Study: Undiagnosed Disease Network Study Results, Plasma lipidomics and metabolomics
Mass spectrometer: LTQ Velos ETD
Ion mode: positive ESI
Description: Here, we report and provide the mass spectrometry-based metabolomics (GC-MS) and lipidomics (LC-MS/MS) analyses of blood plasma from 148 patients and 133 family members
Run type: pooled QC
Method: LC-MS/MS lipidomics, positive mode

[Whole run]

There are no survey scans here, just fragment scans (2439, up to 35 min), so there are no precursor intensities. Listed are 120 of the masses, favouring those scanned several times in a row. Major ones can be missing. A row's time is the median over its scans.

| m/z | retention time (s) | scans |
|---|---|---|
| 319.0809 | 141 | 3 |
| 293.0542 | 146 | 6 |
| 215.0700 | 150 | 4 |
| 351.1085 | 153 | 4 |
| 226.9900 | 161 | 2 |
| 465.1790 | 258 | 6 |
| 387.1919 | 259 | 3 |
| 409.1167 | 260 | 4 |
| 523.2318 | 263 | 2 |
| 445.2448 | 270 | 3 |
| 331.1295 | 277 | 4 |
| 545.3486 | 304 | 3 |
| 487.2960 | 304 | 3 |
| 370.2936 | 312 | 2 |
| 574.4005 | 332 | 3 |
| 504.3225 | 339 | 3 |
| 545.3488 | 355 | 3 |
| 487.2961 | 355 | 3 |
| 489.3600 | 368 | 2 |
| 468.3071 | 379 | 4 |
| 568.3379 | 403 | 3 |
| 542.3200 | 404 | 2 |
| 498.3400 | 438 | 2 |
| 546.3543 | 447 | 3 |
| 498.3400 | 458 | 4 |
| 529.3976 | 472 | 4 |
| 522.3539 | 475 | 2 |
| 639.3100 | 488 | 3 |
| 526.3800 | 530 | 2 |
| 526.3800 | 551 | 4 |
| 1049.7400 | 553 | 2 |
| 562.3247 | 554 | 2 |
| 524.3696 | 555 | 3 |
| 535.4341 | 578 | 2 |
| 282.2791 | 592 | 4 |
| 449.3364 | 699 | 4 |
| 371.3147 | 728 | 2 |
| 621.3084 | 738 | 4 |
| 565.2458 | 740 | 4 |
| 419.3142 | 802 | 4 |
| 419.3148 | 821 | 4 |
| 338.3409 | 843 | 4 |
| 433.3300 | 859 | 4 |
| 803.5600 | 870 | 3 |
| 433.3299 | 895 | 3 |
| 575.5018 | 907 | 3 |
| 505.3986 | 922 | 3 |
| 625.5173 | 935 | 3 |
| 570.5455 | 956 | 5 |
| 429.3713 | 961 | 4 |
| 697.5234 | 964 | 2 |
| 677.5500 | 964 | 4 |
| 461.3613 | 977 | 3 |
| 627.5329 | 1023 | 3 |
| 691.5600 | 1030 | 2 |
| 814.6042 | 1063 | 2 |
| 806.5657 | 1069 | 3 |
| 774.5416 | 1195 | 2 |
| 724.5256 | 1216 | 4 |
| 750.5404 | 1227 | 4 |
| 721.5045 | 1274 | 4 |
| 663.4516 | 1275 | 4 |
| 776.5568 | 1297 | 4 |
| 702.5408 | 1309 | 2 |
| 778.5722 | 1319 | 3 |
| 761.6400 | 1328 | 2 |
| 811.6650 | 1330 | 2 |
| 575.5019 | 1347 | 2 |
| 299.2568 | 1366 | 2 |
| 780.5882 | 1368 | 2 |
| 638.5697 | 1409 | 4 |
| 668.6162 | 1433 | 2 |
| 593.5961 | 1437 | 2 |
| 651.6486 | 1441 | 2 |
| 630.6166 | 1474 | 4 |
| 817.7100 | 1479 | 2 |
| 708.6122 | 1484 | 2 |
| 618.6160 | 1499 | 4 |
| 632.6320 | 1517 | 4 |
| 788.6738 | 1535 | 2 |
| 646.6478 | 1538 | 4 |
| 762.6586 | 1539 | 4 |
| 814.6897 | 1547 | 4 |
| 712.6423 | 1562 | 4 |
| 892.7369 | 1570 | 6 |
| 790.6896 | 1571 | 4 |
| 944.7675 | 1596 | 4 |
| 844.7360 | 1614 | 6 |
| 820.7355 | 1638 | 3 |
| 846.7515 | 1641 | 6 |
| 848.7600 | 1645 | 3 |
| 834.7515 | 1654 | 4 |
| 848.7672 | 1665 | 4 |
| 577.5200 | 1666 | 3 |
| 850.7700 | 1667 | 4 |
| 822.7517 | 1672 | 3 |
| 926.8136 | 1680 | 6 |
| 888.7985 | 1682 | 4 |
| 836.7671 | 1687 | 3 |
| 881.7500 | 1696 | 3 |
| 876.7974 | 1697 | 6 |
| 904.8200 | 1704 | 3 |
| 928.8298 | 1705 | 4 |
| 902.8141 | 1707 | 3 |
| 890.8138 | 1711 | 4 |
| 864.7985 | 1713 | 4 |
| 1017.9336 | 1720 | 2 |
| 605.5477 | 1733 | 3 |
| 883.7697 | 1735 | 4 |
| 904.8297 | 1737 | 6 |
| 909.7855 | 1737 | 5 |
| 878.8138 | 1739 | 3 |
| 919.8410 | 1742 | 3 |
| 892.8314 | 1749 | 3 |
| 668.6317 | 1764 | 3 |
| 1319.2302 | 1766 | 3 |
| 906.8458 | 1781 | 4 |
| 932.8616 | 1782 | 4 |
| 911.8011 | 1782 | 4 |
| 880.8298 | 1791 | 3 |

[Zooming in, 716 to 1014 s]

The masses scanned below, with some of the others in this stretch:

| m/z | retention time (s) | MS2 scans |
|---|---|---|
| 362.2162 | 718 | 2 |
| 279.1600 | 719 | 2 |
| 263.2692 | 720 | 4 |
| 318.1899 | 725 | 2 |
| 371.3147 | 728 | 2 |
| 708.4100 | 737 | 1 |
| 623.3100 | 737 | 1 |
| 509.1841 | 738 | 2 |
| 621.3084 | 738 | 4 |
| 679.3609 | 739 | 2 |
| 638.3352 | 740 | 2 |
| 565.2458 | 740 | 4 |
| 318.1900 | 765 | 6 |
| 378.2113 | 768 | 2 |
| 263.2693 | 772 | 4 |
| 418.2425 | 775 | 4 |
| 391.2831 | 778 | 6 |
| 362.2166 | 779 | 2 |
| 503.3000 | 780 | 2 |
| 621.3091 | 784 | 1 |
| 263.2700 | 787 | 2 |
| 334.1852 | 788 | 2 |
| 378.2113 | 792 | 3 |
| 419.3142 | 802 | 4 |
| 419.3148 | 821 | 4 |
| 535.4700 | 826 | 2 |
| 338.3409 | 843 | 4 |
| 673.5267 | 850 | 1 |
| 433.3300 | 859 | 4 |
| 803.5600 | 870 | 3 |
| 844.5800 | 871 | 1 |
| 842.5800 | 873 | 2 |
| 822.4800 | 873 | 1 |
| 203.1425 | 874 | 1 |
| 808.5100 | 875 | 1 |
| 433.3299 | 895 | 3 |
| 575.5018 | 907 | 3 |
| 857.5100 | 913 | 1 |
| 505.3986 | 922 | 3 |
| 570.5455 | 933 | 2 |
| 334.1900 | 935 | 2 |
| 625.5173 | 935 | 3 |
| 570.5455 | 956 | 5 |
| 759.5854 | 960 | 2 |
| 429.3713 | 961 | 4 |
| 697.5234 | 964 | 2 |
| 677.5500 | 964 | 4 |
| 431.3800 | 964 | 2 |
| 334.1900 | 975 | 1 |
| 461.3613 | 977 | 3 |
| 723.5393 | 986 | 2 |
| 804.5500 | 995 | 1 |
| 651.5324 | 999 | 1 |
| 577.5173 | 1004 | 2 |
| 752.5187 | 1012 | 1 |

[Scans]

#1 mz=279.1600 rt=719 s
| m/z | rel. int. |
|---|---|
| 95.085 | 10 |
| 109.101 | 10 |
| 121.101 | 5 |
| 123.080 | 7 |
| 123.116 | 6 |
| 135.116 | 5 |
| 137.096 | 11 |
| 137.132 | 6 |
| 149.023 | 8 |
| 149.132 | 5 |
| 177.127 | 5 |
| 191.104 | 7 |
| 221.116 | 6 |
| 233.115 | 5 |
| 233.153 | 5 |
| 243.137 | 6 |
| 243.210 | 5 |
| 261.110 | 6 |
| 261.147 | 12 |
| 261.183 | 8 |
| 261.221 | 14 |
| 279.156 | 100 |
Small ions: 149.132 C11H17+, 137.132 C10H17+, 137.096 C9H13O+, 135.116 C10H15+, 123.116 C9H15+, 123.080 C8H11O+, 121.101 C9H13+, 109.101 C8H13+, 95.085 C7H11+. Formula: undetermined. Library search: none.

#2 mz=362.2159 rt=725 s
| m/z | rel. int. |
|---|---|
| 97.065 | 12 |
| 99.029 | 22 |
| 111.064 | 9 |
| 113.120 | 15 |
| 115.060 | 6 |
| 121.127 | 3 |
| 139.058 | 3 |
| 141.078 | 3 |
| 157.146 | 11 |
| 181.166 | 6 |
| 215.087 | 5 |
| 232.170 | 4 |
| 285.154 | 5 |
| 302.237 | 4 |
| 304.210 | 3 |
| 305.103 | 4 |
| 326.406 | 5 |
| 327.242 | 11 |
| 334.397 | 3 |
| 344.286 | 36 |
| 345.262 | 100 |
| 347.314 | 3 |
The ion is C17H32NO7+. A better scan would help confirm this.

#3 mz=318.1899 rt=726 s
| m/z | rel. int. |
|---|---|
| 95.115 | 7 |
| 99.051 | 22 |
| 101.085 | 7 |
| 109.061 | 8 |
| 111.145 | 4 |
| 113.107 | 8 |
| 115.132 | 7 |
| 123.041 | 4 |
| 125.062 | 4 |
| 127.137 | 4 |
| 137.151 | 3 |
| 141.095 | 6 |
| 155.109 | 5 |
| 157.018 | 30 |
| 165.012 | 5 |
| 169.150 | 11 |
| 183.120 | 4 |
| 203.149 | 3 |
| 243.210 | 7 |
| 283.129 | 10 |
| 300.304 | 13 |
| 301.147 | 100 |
The ion is C15H28NO6+. A better scan would help confirm this. Much of the strong signal is not assigned to this ion.

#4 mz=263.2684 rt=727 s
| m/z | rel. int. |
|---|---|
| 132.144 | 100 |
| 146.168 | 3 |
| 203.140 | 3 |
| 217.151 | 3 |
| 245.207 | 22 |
Ion formula probably C14H35N2O2+. A better scan would help confirm this. Much of the strong signal is not assigned to this ion.

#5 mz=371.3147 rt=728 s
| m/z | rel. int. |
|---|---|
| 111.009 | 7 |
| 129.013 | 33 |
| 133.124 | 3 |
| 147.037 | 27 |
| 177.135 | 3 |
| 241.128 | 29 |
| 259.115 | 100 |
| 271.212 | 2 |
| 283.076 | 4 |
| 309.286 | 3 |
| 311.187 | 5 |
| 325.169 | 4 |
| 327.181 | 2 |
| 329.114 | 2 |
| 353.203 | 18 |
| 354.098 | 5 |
The ion is C22H43O4+. A better scan would help confirm this. Much of the strong signal is not assigned to this ion.

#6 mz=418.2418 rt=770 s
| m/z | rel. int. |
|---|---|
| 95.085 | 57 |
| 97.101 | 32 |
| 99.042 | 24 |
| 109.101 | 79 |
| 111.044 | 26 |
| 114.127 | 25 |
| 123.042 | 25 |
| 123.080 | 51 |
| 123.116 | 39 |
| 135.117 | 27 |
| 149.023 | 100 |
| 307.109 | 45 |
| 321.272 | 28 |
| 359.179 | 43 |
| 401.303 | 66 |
Small ions: 135.117 C10H15+, 123.116 C9H15+, 123.080 C8H11O+, 114.127 C7H16N+, 111.044 C6H7O2+, 109.101 C8H13+, 97.101 C7H13+, 95.085 C7H11+. Formula: undetermined. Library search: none.

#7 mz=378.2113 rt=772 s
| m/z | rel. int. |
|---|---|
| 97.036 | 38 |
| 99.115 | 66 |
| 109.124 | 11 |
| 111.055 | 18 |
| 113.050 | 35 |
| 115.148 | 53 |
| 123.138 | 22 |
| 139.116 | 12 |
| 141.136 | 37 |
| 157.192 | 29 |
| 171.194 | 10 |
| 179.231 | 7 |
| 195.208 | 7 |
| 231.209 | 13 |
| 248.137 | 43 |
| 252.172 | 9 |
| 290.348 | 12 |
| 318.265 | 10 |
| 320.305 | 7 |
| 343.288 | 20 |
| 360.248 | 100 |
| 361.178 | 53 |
Ion formula probably C17H32NO8+. A better scan would help confirm this.

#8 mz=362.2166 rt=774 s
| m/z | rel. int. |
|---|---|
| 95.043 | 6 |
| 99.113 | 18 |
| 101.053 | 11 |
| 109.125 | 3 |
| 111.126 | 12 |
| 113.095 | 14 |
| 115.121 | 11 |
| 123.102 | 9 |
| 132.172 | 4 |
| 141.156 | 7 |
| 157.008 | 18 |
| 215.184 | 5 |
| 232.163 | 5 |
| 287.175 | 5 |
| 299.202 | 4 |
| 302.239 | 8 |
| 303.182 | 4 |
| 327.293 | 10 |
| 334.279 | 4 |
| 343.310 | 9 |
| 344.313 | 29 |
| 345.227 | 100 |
The ion is C17H32NO7+. A better scan would help confirm this.

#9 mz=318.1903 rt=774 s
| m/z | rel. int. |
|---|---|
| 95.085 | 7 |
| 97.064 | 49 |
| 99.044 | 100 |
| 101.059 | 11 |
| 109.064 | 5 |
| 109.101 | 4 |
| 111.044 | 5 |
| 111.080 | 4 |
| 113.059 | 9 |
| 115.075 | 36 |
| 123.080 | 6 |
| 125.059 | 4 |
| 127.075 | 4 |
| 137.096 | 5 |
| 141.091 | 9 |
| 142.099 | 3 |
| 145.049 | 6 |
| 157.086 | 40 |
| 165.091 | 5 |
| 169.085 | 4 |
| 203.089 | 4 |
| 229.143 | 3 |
C15H28NO6+; most likely C15H24O6 as [M+NH4]+. No structure assigned. (p = 0.87).
Peak formulas, by exact mass: 95.085 = C7H11+; 97.064 = C6H9O+; 99.044 = C5H7O2+; 101.059 = C5H9O2+; 109.064 = C7H9O+; 111.044 = C6H7O2+; 113.059 = C6H9O2+; 115.075 = C6H11O2+; 123.080 = C8H11O+ (C7H17NO5 lost); 125.059 = C7H9O2+ (C8H19NO4 lost); 137.096 = C9H13O+ (C6H15NO5 lost); 141.091 = C8H13O2+ (C7H15NO4 lost); 145.049 = C6H9O4+ (C9H19NO2 lost); 157.086 = C8H13O3+ (C7H15NO3 lost); 165.091 = C10H13O2+; 169.085 = C9H13O3+ (C6H15NO3 lost)
Chance of each structure for C15H24O6 [M+NH4]+: CC=COC1C(C2COC(C)(C)O2)OC2OC(C)(C)OC21: 0.11; none of these: 0.89

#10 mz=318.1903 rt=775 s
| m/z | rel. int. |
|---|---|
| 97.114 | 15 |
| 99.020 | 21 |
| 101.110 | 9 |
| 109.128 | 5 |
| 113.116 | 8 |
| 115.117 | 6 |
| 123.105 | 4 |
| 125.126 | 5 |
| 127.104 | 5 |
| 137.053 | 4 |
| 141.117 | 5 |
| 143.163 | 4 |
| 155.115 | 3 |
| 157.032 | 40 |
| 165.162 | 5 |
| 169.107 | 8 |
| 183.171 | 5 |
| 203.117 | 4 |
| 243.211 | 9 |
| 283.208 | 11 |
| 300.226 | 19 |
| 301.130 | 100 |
The ion is C15H28NO6+. A better scan would help confirm this. Much of the strong signal is not assigned to this ion.

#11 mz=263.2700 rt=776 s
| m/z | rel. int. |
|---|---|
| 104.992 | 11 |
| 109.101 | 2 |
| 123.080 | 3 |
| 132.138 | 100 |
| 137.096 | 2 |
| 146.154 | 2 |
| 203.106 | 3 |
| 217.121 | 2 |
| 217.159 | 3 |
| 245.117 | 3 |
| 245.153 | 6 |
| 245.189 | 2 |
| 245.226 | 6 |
Ion formula probably C14H35N2O2+. (p = 0.74).
Peak formulas, by exact mass: 132.138 = C7H18NO+ (C7H17NO lost)

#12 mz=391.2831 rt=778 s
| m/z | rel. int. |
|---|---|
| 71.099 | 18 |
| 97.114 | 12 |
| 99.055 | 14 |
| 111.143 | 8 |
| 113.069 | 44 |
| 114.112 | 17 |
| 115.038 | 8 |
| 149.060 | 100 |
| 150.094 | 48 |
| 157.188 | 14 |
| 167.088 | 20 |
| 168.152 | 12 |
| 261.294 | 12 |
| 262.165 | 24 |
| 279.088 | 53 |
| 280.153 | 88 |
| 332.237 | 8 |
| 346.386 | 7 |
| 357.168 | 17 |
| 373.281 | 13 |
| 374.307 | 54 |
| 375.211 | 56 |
Ion formula probably C24H39O4+. Much of the strong signal is not assigned to this ion.

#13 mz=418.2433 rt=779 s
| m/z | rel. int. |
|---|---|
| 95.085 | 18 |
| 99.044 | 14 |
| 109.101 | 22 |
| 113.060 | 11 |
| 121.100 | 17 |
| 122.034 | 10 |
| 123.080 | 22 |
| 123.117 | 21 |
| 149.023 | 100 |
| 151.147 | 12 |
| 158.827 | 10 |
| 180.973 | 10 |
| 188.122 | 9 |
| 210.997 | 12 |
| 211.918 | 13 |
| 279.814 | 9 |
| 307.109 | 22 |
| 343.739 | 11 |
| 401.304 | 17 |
Small ions: 123.117 C9H15+, 121.100 C9H13+, 113.060 C6H9O2+, 109.101 C8H13+, 95.085 C7H11+. Formula: undetermined. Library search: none.

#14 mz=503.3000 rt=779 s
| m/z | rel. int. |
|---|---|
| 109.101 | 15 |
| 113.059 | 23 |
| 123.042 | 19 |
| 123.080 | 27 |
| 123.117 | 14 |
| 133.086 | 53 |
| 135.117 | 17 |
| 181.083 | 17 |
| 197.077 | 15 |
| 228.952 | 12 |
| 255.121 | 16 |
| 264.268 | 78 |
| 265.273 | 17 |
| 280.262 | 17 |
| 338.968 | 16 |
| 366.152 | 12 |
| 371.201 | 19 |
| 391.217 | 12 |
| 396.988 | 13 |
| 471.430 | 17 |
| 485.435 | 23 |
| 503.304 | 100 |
Small ions: 135.117 C10H15+, 133.086 C6H13O3+, 123.117 C9H15+, 123.080 C8H11O+, 113.059 C6H9O2+, 109.101 C8H13+. Formula: undetermined. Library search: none.

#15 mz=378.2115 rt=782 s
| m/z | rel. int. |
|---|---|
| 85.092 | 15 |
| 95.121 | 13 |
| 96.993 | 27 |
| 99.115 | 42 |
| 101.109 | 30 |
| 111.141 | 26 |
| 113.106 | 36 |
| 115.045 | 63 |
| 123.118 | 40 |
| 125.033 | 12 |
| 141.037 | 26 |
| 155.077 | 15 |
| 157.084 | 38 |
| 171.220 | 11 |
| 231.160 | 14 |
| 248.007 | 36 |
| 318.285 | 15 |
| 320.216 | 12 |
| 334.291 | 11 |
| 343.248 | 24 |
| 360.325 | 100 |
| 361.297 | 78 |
The ion is C17H32NO8+. A better scan would help confirm this.

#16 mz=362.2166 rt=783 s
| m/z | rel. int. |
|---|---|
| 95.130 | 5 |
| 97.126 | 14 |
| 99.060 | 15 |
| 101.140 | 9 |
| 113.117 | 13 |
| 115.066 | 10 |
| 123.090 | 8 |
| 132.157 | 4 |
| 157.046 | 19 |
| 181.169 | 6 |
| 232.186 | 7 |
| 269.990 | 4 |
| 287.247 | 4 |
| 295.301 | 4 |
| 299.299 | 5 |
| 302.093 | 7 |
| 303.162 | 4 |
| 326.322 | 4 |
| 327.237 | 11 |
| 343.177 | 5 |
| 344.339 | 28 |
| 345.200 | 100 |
The ion is C17H32NO7+. A better scan would help confirm this.

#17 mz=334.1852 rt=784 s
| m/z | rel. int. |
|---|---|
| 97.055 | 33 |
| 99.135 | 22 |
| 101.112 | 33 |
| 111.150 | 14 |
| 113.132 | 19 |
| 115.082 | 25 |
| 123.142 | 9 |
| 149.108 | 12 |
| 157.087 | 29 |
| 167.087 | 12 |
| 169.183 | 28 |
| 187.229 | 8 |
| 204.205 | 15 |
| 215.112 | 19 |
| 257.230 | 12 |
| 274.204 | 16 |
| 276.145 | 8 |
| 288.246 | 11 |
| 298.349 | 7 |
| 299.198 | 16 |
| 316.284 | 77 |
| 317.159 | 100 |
The ion is C15H28NO7+. A better scan would help confirm this.

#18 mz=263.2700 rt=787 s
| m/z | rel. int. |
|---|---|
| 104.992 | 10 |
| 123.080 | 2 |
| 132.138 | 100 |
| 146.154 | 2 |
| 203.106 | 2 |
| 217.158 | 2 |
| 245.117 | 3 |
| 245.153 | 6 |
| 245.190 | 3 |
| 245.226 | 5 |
Ion formula probably C14H35N2O2+. (p = 0.74).
Peak formulas, by exact mass: 132.138 = C7H18NO+ (C7H17NO lost)

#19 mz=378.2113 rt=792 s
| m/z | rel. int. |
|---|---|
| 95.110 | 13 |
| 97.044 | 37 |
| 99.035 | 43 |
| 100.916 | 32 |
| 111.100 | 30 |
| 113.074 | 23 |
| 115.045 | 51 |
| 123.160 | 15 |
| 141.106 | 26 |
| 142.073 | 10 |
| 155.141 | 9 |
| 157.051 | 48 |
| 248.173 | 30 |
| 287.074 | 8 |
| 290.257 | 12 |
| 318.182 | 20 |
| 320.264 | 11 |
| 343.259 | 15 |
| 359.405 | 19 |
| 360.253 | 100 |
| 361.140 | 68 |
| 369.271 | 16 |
Ion formula probably C17H32NO8+. A better scan would help confirm this.

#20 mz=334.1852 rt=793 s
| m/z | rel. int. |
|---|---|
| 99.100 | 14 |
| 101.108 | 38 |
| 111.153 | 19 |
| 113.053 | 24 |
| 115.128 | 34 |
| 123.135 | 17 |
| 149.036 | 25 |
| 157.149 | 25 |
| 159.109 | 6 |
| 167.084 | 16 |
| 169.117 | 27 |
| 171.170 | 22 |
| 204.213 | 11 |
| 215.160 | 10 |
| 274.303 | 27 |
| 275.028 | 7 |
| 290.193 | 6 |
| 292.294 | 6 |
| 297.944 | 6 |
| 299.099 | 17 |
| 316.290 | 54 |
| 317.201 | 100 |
The ion is C15H28NO7+. A better scan would help confirm this. Much of the strong signal is not assigned to this ion.

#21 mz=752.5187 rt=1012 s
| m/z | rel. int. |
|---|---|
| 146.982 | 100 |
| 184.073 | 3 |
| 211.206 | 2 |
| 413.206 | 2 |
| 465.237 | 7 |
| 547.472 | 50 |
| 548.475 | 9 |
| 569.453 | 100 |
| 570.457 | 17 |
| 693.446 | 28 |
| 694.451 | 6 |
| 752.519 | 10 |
C40H76NNaO8P+; most likely C40H76NO8P as [M+Na]+. No structure assigned. (p = 0.99). Class: Glycerophospholipids.
Peak formulas, by exact mass: 146.982 = C2H5NaO4P+; 465.237 = C23H39NaO6P+; 547.472 = C35H63O4+; 693.446 = C37H67NaO8P+ (C3H9N lost); 752.519 = C40H76NNaO8P+ precursor

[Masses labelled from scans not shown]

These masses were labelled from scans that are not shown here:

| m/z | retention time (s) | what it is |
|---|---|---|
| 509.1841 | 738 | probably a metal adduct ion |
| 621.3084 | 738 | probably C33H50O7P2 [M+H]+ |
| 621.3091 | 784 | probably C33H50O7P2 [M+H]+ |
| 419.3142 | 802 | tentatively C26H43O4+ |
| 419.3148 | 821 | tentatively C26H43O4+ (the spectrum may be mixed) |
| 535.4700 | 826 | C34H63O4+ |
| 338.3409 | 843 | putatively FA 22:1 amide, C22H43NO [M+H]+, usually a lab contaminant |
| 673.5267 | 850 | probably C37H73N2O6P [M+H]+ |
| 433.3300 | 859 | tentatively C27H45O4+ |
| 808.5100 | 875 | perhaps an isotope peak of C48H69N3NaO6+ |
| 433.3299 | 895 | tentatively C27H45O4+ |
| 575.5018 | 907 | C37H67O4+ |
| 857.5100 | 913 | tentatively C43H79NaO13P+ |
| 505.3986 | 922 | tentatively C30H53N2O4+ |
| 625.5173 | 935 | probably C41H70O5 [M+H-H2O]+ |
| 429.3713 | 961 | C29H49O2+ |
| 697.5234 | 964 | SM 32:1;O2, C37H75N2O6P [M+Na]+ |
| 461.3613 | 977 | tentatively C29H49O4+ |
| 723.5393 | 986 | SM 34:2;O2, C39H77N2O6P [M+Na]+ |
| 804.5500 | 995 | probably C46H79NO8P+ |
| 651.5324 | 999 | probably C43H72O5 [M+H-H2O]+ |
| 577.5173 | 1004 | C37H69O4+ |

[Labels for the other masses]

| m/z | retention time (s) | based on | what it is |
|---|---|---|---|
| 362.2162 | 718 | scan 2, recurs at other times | probably C17H32NO7+ (perhaps background, or a peak's tail) |
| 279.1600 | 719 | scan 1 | unassigned |
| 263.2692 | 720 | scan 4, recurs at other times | tentatively C14H35N2O2+ (the spectrum may be mixed) (perhaps background, or a peak's tail) |
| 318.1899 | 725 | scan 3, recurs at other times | probably C15H28NO6+ (the spectrum may be mixed) (perhaps background, or a peak's tail) |
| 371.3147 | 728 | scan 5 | probably C22H43O4+ (the spectrum may be mixed) |
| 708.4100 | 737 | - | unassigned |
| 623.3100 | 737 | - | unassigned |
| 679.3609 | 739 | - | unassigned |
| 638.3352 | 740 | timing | probably [M+NH4]+ of the molecule that gives 621.3084 (C33H50O7P2) |
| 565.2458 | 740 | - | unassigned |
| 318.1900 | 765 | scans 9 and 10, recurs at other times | probably C15H24O6 [M+NH4]+ (perhaps background, or a peak's tail) |
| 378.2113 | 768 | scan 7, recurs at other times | tentatively C17H32NO8+ (perhaps background, or a peak's tail) |
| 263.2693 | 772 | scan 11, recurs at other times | tentatively C14H35N2O2+ (perhaps background, or a peak's tail) |
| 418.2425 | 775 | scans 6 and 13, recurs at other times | unassigned (perhaps background, or a peak's tail) |
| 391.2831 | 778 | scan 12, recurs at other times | tentatively C24H39O4+ (the spectrum may be mixed) (perhaps background, or a peak's tail) |
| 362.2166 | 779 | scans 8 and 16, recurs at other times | probably C17H32NO7+ (perhaps background, or a peak's tail) |
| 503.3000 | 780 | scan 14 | unassigned |
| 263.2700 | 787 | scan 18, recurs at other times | tentatively C14H35N2O2+ (perhaps background, or a peak's tail) |
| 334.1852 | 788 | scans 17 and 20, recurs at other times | probably C15H28NO7+ (perhaps background, or a peak's tail) |
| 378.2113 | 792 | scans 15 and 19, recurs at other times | probably C17H32NO8+ (perhaps background, or a peak's tail) |
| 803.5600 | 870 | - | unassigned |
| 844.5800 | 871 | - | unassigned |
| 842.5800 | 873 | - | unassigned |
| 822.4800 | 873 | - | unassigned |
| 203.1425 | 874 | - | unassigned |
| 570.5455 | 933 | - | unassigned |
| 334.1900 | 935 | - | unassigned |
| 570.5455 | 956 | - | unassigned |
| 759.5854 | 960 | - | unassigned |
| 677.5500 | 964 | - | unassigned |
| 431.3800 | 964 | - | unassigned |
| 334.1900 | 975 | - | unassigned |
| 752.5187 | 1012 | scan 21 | probably C40H76NO8P [M+Na]+ |

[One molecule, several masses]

- At 738 s, 2 masses probably come from one molecule, C33H50O7P2: 621.3084 [M+H]+ and 638.3352 [M+NH4]+.